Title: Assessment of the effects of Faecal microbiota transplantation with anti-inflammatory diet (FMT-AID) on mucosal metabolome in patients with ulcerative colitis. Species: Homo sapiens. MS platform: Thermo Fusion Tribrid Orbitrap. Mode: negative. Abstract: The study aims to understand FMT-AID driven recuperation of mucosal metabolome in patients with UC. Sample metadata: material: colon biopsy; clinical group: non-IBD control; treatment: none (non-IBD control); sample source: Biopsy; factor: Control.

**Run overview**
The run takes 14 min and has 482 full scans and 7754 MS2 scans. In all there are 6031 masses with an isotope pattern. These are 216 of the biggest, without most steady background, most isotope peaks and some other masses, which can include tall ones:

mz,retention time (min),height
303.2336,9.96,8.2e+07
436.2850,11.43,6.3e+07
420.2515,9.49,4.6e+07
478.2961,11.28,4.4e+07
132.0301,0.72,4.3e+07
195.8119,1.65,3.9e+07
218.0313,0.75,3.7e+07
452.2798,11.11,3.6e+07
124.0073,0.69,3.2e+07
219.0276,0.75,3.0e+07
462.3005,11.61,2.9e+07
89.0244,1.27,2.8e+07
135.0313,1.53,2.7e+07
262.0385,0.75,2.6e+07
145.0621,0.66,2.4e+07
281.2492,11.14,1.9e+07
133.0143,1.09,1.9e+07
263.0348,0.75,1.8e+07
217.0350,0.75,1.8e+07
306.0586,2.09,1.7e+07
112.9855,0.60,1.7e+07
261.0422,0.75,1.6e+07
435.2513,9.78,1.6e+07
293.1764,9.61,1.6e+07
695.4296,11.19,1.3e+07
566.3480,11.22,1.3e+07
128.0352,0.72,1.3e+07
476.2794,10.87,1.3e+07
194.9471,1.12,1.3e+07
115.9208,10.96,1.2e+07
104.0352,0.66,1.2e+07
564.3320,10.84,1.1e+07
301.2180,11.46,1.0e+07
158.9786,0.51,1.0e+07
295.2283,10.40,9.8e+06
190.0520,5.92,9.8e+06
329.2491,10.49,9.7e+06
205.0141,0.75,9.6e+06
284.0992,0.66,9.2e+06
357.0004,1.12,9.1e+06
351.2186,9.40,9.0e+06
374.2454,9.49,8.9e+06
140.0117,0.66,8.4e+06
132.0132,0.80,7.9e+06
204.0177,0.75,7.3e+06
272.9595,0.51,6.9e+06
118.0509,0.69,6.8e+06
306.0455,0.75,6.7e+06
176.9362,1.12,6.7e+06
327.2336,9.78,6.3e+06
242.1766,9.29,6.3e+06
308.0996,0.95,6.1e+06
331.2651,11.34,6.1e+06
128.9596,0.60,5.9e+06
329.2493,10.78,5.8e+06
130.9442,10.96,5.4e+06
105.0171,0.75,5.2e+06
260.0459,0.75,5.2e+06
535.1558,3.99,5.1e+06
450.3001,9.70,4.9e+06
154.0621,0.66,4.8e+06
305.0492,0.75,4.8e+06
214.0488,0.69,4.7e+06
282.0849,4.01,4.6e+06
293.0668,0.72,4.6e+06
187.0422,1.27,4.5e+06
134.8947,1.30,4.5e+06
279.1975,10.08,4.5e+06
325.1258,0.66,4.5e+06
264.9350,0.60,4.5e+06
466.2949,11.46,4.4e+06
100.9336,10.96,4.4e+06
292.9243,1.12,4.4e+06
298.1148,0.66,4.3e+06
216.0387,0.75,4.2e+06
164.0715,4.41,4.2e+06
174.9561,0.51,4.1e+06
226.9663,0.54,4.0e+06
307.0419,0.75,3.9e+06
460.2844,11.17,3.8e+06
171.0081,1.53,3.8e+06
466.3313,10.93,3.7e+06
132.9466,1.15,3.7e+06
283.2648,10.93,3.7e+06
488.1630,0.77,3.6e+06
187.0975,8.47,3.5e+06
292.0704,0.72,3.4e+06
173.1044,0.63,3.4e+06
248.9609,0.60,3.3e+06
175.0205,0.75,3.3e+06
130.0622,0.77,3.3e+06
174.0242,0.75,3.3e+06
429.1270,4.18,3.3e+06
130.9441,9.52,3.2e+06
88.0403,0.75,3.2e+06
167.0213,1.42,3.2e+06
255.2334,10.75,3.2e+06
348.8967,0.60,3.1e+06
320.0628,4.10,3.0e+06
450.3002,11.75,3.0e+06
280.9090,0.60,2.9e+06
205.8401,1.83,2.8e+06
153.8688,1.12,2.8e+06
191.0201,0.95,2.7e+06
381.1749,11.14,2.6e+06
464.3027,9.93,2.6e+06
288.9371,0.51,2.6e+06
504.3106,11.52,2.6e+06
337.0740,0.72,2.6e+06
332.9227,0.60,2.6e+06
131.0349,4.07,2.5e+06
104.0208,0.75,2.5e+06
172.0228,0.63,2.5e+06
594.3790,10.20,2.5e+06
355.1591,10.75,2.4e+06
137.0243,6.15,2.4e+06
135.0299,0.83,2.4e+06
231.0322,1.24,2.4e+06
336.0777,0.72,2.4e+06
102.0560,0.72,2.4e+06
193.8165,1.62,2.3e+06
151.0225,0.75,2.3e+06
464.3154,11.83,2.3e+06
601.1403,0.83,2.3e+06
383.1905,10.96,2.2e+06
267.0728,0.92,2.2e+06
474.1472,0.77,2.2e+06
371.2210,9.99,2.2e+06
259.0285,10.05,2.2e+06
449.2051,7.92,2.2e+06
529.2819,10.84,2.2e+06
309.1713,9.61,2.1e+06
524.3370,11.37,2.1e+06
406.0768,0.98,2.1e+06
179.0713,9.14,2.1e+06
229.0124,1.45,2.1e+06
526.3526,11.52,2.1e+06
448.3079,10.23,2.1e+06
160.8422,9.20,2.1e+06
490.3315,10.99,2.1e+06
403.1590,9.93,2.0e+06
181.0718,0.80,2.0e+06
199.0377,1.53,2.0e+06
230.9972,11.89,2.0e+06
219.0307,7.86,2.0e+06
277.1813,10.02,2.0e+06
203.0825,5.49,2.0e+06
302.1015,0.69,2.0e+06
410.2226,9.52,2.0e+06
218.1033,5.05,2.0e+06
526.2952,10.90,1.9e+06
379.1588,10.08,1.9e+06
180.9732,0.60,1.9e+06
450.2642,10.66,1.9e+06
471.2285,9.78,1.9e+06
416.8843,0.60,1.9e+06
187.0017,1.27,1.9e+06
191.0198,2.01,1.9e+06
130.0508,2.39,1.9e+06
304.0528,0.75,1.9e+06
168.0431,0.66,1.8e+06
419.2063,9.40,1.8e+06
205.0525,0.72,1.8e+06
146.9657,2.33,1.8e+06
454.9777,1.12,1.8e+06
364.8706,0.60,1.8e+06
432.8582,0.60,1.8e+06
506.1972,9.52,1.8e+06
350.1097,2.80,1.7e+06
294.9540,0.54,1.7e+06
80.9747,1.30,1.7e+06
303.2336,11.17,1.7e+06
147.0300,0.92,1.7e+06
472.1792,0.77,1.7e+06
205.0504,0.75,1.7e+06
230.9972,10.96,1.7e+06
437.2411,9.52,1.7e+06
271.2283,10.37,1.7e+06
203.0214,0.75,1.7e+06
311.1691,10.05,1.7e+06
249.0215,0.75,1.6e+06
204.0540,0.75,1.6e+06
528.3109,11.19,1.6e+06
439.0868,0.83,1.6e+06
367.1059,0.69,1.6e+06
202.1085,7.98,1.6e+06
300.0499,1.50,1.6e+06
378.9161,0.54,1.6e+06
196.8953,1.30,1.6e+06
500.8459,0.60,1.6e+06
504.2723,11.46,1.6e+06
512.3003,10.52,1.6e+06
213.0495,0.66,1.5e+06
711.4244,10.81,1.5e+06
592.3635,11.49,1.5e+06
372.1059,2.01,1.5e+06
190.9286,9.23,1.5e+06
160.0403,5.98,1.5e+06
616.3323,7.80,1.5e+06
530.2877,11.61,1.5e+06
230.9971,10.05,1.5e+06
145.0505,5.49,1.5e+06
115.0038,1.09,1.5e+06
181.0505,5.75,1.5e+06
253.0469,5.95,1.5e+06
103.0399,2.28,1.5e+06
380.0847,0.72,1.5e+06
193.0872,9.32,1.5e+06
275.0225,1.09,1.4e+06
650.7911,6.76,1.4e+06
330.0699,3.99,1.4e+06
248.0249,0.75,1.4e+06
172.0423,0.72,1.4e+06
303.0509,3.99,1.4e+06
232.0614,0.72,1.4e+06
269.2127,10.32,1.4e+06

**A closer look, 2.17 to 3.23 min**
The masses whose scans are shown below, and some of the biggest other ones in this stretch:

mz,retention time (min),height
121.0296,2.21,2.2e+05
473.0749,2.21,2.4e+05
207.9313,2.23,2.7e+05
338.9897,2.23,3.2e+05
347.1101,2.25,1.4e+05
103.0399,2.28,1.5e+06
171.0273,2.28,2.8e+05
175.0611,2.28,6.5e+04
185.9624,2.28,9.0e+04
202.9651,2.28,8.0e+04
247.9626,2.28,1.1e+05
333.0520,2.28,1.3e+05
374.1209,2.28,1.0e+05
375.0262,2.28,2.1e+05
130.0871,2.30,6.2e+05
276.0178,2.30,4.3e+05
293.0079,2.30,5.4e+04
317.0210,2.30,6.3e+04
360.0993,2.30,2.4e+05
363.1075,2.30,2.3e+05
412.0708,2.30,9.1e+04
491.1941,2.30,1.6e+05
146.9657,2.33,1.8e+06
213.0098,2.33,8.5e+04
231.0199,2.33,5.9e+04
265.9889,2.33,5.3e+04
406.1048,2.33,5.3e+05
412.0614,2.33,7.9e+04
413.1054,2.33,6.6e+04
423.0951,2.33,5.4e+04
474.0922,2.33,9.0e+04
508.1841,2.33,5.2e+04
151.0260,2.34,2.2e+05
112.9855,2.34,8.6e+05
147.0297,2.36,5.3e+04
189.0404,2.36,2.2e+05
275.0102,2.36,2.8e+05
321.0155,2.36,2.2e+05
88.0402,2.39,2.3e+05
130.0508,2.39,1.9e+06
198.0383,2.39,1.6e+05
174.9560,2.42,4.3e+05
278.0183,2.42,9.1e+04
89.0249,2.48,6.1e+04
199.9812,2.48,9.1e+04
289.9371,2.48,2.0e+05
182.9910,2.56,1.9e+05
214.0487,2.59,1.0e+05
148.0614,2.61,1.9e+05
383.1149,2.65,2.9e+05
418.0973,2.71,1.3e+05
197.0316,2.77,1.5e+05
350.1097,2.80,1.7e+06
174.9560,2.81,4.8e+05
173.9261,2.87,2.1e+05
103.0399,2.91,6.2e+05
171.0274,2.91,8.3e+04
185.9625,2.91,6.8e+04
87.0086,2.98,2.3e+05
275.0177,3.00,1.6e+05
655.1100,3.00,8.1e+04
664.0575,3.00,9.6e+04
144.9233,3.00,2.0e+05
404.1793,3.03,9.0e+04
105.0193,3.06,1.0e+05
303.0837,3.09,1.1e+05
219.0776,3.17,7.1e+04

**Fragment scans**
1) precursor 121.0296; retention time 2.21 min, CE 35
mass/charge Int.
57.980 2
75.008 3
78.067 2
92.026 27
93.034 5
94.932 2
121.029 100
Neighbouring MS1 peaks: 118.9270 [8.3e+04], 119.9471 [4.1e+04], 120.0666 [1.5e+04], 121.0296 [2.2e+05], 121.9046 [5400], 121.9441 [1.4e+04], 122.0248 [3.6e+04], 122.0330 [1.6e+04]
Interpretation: Tentatively 4-hydroxybenzaldehyde, O=Cc1ccc(O)cc1 or a related isomer (C7H6O2, [M-H]-). Estimated probability 0.63.
Fragment ions: 92.026 C6H4O-• | 93.034 C6H5O- | 121.029 C7H5O2- precursor
Candidates for C7H6O2 [M-H]-, with the chance of each: 4-hydroxybenzaldehyde, O=Cc1ccc(O)cc1 (49%) | 3-Hydroxybenzaldehyde, O=Cc1cccc(O)c1 (18%) | 3-(hydroxymethylidene)cyclopenta-1,4-diene-1-carbaldehyde, O=CC1=CC(=CO)C=C1 (4%) | not listed (29%)

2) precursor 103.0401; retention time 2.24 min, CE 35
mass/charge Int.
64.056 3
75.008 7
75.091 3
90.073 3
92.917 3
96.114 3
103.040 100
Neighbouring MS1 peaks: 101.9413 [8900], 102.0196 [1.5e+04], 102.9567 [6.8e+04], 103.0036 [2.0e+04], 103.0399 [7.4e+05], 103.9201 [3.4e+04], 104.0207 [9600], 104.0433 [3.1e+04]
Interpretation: [M-H]- of C4H8O3; best candidate, uncertain: Ethoxyacetic acid, CCOCC(=O)O.

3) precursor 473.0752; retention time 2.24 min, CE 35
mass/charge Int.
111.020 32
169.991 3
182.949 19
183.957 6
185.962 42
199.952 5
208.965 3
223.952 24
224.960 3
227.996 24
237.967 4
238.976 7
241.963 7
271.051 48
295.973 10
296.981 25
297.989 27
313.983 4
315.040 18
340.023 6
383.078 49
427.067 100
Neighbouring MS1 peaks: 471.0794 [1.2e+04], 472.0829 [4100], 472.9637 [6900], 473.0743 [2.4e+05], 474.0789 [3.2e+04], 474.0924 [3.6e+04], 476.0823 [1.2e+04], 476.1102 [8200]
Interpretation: Precursor loses CH2O2 to 427.067.

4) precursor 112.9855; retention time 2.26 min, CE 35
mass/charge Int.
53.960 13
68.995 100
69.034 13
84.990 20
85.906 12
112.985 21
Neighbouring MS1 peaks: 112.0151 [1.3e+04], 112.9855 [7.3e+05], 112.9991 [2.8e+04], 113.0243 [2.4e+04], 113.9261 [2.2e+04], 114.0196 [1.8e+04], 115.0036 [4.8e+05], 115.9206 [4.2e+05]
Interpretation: [M-H]- of C2HF3O2, probably Trifluoroacetic acid, O=C(O)C(F)(F)F. Estimated probability 0.80. Class: Carboxylic acids and derivatives.
Fragment ions: 68.995 CF3- | 84.990 CF3O- | 112.985 C2F3O2- precursor
Candidates for C2HF3O2 [M-H]-, with the chance of each: Trifluoroacetic acid, O=C(O)C(F)(F)F (80%) | not listed (20%)

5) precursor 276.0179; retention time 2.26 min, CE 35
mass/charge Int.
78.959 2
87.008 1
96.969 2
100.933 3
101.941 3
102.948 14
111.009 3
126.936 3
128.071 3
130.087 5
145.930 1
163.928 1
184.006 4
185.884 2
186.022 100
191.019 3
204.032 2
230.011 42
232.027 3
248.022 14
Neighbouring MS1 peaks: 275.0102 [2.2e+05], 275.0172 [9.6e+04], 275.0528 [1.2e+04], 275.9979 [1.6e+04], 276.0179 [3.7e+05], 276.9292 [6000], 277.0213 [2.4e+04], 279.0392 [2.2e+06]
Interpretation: Ranked ion formulas (unconfirmed): C9H10NO7S-, score 0.37. Precursor loses CO to 248.022, CH2O2 to 230.011.

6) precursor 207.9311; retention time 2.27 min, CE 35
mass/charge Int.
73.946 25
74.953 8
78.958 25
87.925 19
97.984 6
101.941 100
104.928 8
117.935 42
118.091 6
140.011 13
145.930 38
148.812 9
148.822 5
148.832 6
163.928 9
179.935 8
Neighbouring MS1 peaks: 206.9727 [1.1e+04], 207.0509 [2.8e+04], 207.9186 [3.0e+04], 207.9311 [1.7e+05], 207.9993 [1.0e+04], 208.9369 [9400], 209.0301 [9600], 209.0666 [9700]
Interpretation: Reads as inorganic or metal-containing ion. Estimated probability 0.80.

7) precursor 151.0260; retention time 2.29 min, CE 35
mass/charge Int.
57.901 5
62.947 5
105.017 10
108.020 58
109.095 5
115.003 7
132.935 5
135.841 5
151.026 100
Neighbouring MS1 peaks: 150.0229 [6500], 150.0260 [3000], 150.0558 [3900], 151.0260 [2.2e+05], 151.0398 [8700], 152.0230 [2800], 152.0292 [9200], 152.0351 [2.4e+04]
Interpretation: Ion formula C5H3N4O2-; adduct and structure open. This scan alone may not settle the call. Estimated probability 0.97.
Fragment ions: 108.020 C4H2N3O- | 151.026 C5H3N4O2- precursor

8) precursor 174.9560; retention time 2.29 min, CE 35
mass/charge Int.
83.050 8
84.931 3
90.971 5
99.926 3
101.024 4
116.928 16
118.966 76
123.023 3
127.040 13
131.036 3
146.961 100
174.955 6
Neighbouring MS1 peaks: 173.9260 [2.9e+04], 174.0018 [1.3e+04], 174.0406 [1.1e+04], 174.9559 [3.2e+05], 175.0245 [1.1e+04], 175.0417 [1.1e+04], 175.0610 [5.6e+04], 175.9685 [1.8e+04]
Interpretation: Reads as calcium adduct ion (CaC3H3O6-). Estimated probability 0.89.

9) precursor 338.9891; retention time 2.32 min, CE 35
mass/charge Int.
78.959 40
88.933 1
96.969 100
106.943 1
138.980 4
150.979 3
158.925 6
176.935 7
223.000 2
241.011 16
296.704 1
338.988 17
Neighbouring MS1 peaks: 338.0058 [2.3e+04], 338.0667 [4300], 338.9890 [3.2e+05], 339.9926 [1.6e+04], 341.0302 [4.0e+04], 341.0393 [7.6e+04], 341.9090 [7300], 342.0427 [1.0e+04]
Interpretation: Ion C6H13O12P2-, likely [M-H]- of C6H14O12P2; structure open. Estimated probability 0.99. Class: Organooxygen compounds.
Fragment ions: 78.959 O3P- | 96.969 H2O4P- | 241.011 C6H10O8P- | 338.988 C6H13O12P2- precursor

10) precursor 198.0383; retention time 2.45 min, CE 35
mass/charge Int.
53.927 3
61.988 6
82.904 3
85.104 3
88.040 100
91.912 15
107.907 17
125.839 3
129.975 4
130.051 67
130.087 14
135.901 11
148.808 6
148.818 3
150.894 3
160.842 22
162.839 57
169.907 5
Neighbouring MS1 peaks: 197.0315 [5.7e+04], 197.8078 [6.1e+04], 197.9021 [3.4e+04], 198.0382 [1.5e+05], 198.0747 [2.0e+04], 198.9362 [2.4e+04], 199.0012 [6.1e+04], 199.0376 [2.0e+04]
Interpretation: Best ion formula, uncertain: C6H9NNaO5-. This ion alone may not settle the call. Estimated probability 0.86. The spectrum may be mixed.
Fragment ions: 88.040 C3H6NO2- | 129.975 CHNNaO5- | 130.051 C5H8NO3-

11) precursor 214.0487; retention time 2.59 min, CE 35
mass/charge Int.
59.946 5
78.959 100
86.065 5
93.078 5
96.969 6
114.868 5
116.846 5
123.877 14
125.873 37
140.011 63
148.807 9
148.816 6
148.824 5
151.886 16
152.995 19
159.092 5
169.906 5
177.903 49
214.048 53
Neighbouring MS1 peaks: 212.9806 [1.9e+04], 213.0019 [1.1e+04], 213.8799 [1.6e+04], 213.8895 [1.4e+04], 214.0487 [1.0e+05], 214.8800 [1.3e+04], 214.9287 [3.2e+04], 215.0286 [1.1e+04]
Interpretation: Ion formula C5H13NO6P-; adduct and structure open. This scan alone may not settle the call. Estimated probability 0.96.
Fragment ions: 78.959 O3P- | 96.969 H2O4P- | 140.011 C2H7NO4P- | 152.995 C3H6O5P- | 214.048 C5H13NO6P- precursor

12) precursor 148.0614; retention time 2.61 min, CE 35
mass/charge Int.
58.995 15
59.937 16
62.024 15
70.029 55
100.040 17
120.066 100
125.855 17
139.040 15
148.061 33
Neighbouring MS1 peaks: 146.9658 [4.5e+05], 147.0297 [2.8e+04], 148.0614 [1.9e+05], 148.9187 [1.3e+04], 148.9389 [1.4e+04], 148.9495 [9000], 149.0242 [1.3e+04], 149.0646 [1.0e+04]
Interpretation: Ion C5H10NO4-, likely [M-H]- of C5H11NO4; structure open. Estimated probability 0.82. Class: Carboxylic acids and derivatives.
Fragment ions: 62.024 CH4NO2- | 70.029 C3H4NO- | 100.040 C4H6NO2- | 120.066 C4H10NO3- | 148.061 C5H10NO4- precursor
Candidates for C5H11NO4 [M-H]-, with the chance of each: N-[1,3-dihydroxy-2-(hydroxymethyl)propan-2-yl]formamide, O=CNC(CO)(CO)CO (29%) | N-(2,3,4-trihydroxybutyl)formamide, O=CNCC(O)C(O)CO (6%) | not listed (65%)

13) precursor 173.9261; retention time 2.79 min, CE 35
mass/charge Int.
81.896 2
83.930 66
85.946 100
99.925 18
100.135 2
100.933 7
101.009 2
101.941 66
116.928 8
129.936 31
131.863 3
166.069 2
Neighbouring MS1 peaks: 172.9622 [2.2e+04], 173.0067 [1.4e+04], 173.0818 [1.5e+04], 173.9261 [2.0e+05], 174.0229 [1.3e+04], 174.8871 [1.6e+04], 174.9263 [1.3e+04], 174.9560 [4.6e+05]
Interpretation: Reads as inorganic or metal-containing ion. Estimated probability 0.80.

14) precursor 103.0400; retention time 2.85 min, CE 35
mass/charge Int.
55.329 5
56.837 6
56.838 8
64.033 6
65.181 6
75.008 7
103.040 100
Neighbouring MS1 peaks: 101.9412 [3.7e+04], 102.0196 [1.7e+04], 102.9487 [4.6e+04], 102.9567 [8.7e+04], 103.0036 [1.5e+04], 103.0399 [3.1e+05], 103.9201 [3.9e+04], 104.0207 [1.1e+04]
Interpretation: Ion formula C4H7O3-; adduct and structure open. This scan alone may not settle the call.

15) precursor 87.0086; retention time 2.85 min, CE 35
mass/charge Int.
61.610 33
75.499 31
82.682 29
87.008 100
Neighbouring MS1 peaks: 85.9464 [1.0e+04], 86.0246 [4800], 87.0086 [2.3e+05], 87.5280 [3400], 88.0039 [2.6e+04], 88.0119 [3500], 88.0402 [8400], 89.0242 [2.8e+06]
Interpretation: Best ion formula, uncertain: C3H3O3-. This ion alone may not settle the call.

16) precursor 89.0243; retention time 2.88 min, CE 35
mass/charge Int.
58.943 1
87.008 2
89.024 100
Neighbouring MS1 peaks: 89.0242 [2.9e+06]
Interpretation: Ion C3H5O3-, likely [M-H]- of C3H6O3; structure open.

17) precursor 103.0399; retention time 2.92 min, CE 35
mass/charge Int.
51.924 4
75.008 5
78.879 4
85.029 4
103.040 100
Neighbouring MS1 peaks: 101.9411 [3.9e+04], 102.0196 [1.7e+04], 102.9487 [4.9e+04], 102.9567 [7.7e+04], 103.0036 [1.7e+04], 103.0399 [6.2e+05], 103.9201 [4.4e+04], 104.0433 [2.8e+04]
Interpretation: Ion C4H7O3-, likely [M-H]- of C4H8O3; structure open. Estimated probability 0.90.
Fragment ions: 75.008 C2H3O3- | 85.029 C4H5O2- | 103.040 C4H7O3- precursor
Candidates for C4H8O3 [M-H]-, with the chance of each: Ethoxyacetic acid, CCOCC(=O)O (37%) | 2-methylpropaneperoxoic acid, CC(C)C(=O)OO (8%) | not listed (55%)

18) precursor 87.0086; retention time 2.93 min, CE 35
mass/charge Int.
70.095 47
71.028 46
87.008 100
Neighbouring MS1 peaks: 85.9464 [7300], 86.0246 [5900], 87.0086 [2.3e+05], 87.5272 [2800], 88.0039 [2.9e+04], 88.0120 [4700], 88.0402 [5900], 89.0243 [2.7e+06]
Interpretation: Best ion formula, uncertain: C3H3O3-. This ion alone may not settle the call.

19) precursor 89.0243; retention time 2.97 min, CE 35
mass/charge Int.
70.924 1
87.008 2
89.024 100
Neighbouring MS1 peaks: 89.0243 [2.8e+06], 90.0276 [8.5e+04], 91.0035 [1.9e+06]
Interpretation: Ion formula C3H5O3-; adduct and structure open. This scan alone may not settle the call.

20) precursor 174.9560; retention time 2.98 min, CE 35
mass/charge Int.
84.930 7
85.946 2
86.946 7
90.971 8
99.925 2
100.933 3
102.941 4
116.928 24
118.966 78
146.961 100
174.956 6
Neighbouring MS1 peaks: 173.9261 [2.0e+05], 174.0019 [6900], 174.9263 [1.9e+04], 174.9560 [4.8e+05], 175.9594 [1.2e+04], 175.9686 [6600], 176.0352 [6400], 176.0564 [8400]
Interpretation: Reads as calcium adduct ion (CaC3H3O6-). Estimated probability 0.89.

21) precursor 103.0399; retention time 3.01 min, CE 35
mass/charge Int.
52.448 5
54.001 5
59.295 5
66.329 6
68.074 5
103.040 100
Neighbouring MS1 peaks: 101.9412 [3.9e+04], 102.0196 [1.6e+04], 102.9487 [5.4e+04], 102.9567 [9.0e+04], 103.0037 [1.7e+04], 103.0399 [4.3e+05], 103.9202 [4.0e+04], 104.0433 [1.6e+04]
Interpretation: Ion formula C4H7O3-; adduct and structure open. This scan alone may not settle the call.

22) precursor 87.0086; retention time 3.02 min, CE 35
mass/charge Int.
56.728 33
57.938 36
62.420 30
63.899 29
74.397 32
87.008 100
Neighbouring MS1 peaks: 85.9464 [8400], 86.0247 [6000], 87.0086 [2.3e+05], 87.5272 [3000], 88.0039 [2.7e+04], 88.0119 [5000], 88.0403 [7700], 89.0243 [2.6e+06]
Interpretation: Best ion formula, uncertain: C3H3O3-. This ion alone may not settle the call. Some main peaks are unassigned, so the spectrum may be mixed.

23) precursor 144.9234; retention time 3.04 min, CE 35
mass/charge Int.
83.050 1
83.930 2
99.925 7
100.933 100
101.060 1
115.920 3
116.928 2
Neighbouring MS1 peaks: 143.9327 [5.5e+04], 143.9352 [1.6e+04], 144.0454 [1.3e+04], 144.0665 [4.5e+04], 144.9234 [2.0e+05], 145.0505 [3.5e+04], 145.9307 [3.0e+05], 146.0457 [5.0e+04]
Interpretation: Reads as inorganic or metal-containing ion. Estimated probability 0.80.

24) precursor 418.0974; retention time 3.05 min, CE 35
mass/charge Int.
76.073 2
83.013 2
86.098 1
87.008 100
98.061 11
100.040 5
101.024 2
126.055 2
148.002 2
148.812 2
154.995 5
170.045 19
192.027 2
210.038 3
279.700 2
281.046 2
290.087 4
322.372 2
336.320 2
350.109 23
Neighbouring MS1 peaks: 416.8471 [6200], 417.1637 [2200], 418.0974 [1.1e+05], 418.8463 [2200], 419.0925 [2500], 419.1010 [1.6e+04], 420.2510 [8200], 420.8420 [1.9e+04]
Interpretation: Ion C14H21NNaO12-, likely [M-H+HCOONa]- of C13H21NO10; structure open. Estimated probability 0.82. Class: Organooxygen compounds. This ion alone may not settle the call.
Fragment ions: 87.008 C3H3O3- | 98.061 C5H8NO- | 100.040 C4H6NO2- | 154.995 C4H4NaO5- | 170.045 C7H8NO4- | 290.087 C11H16NO8- | 350.109 C13H20NO10-

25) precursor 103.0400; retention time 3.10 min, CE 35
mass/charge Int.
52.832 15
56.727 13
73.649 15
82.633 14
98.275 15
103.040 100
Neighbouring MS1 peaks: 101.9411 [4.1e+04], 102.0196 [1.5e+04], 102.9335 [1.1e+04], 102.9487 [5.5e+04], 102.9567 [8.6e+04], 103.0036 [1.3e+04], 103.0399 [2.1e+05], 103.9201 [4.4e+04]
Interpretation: Ion formula C4H7O3-; adduct and structure open. This scan alone may not settle the call.

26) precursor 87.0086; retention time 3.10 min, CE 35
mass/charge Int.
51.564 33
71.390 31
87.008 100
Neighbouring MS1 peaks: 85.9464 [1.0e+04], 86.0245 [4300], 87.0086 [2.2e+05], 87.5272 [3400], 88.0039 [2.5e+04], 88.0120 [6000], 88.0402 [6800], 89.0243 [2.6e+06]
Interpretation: Best ion formula, uncertain: C3H3O3-. This ion alone may not settle the call.

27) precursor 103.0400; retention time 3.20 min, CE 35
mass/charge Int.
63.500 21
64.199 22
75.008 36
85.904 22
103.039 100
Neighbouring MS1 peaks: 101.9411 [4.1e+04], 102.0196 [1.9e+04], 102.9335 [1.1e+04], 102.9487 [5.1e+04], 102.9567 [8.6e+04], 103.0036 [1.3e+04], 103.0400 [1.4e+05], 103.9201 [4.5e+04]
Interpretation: Ion formula C4H7O3-; adduct and structure open. This scan alone may not settle the call. The spectrum may be mixed.

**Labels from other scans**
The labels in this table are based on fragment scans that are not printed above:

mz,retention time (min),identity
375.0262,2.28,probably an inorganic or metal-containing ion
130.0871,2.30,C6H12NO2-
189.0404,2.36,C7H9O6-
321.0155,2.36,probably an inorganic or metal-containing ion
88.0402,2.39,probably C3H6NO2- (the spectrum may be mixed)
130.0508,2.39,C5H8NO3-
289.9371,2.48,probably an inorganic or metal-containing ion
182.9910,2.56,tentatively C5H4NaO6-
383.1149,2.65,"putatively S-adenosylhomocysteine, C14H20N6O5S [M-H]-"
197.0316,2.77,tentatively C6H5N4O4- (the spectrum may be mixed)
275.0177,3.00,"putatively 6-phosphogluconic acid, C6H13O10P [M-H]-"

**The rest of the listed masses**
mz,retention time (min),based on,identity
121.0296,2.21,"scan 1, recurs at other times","tentatively 4-hydroxybenzaldehyde or an isomer, C7H6O2 [M-H]- (perhaps background, or a peak's tail)"
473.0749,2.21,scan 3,unassigned
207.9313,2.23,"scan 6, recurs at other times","probably an inorganic or metal-containing ion (perhaps background, or a peak's tail)"
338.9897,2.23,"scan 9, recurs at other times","probably C6H14O12P2 [M-H]- (perhaps background, or a peak's tail)"
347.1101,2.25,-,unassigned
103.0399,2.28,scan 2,"tentatively Ethoxyacetic acid, C4H8O3 [M-H]-"
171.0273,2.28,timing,probably [M-H+HCOONa]- of the molecule that gives 103.0399 (tentatively Ethoxyacetic acid)
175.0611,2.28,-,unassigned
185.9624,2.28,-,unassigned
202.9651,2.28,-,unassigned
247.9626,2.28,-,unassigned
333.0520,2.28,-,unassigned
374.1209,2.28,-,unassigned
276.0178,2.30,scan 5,unassigned
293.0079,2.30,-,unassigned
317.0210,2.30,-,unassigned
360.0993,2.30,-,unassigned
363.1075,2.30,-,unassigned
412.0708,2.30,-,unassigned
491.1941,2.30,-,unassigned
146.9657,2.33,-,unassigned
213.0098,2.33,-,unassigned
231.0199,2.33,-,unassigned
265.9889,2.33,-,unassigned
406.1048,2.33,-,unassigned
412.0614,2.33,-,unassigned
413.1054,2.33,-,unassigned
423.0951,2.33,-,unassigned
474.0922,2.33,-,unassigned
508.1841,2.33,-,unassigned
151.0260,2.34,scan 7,probably C5H3N4O2-
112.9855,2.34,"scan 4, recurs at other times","likely Trifluoroacetic acid, C2HF3O2 [M-H]-, usually a lab contaminant (perhaps background, or a peak's tail)"
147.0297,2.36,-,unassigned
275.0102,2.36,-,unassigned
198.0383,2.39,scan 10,tentatively C6H9NNaO5- (the spectrum may be mixed)
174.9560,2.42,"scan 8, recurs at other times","probably a calcium adduct ion (perhaps background, or a peak's tail)"
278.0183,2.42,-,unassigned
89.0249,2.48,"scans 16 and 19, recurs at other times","probably C3H6O3 [M-H]- (perhaps background, or a peak's tail)"
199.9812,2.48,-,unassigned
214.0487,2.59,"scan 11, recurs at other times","probably C5H13NO6P- (perhaps background, or a peak's tail)"
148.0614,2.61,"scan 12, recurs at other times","probably C5H11NO4 [M-H]- (perhaps background, or a peak's tail)"
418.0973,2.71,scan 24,probably C13H21NO10 [M-H+HCOONa]-
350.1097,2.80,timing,probably [M-H]- of the molecule that gives 418.0973 (C13H21NO10)
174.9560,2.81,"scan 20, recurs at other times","probably a calcium adduct ion (perhaps background, or a peak's tail)"
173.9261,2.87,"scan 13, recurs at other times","probably an inorganic or metal-containing ion (perhaps background, or a peak's tail)"
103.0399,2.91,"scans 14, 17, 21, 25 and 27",probably C4H8O3 [M-H]-
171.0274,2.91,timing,probably [M-H+HCOONa]- of the molecule that gives 103.0399 (C4H8O3)
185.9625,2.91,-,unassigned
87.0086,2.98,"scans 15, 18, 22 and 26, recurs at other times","tentatively C3H3O3- (perhaps background, or a peak's tail)"
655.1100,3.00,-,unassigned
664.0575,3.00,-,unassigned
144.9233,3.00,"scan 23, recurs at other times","probably an inorganic or metal-containing ion (perhaps background, or a peak's tail)"
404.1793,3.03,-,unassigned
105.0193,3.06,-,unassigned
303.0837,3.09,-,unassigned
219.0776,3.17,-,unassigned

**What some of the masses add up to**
- At 2.28 min, 2 masses probably come from one molecule, tentatively Ethoxyacetic acid (C4H8O3): 103.0399 [M-H]- and 171.0273 [M-H+HCOONa]-.
- At 2.71 min, 2 masses probably come from one molecule, C13H21NO10: 418.0973 [M-H+HCOONa]- and 350.1097 [M-H]-.
- At 2.91 min, 2 masses probably come from one molecule, C4H8O3: 103.0399 [M-H]- and 171.0274 [M-H+HCOONa]-.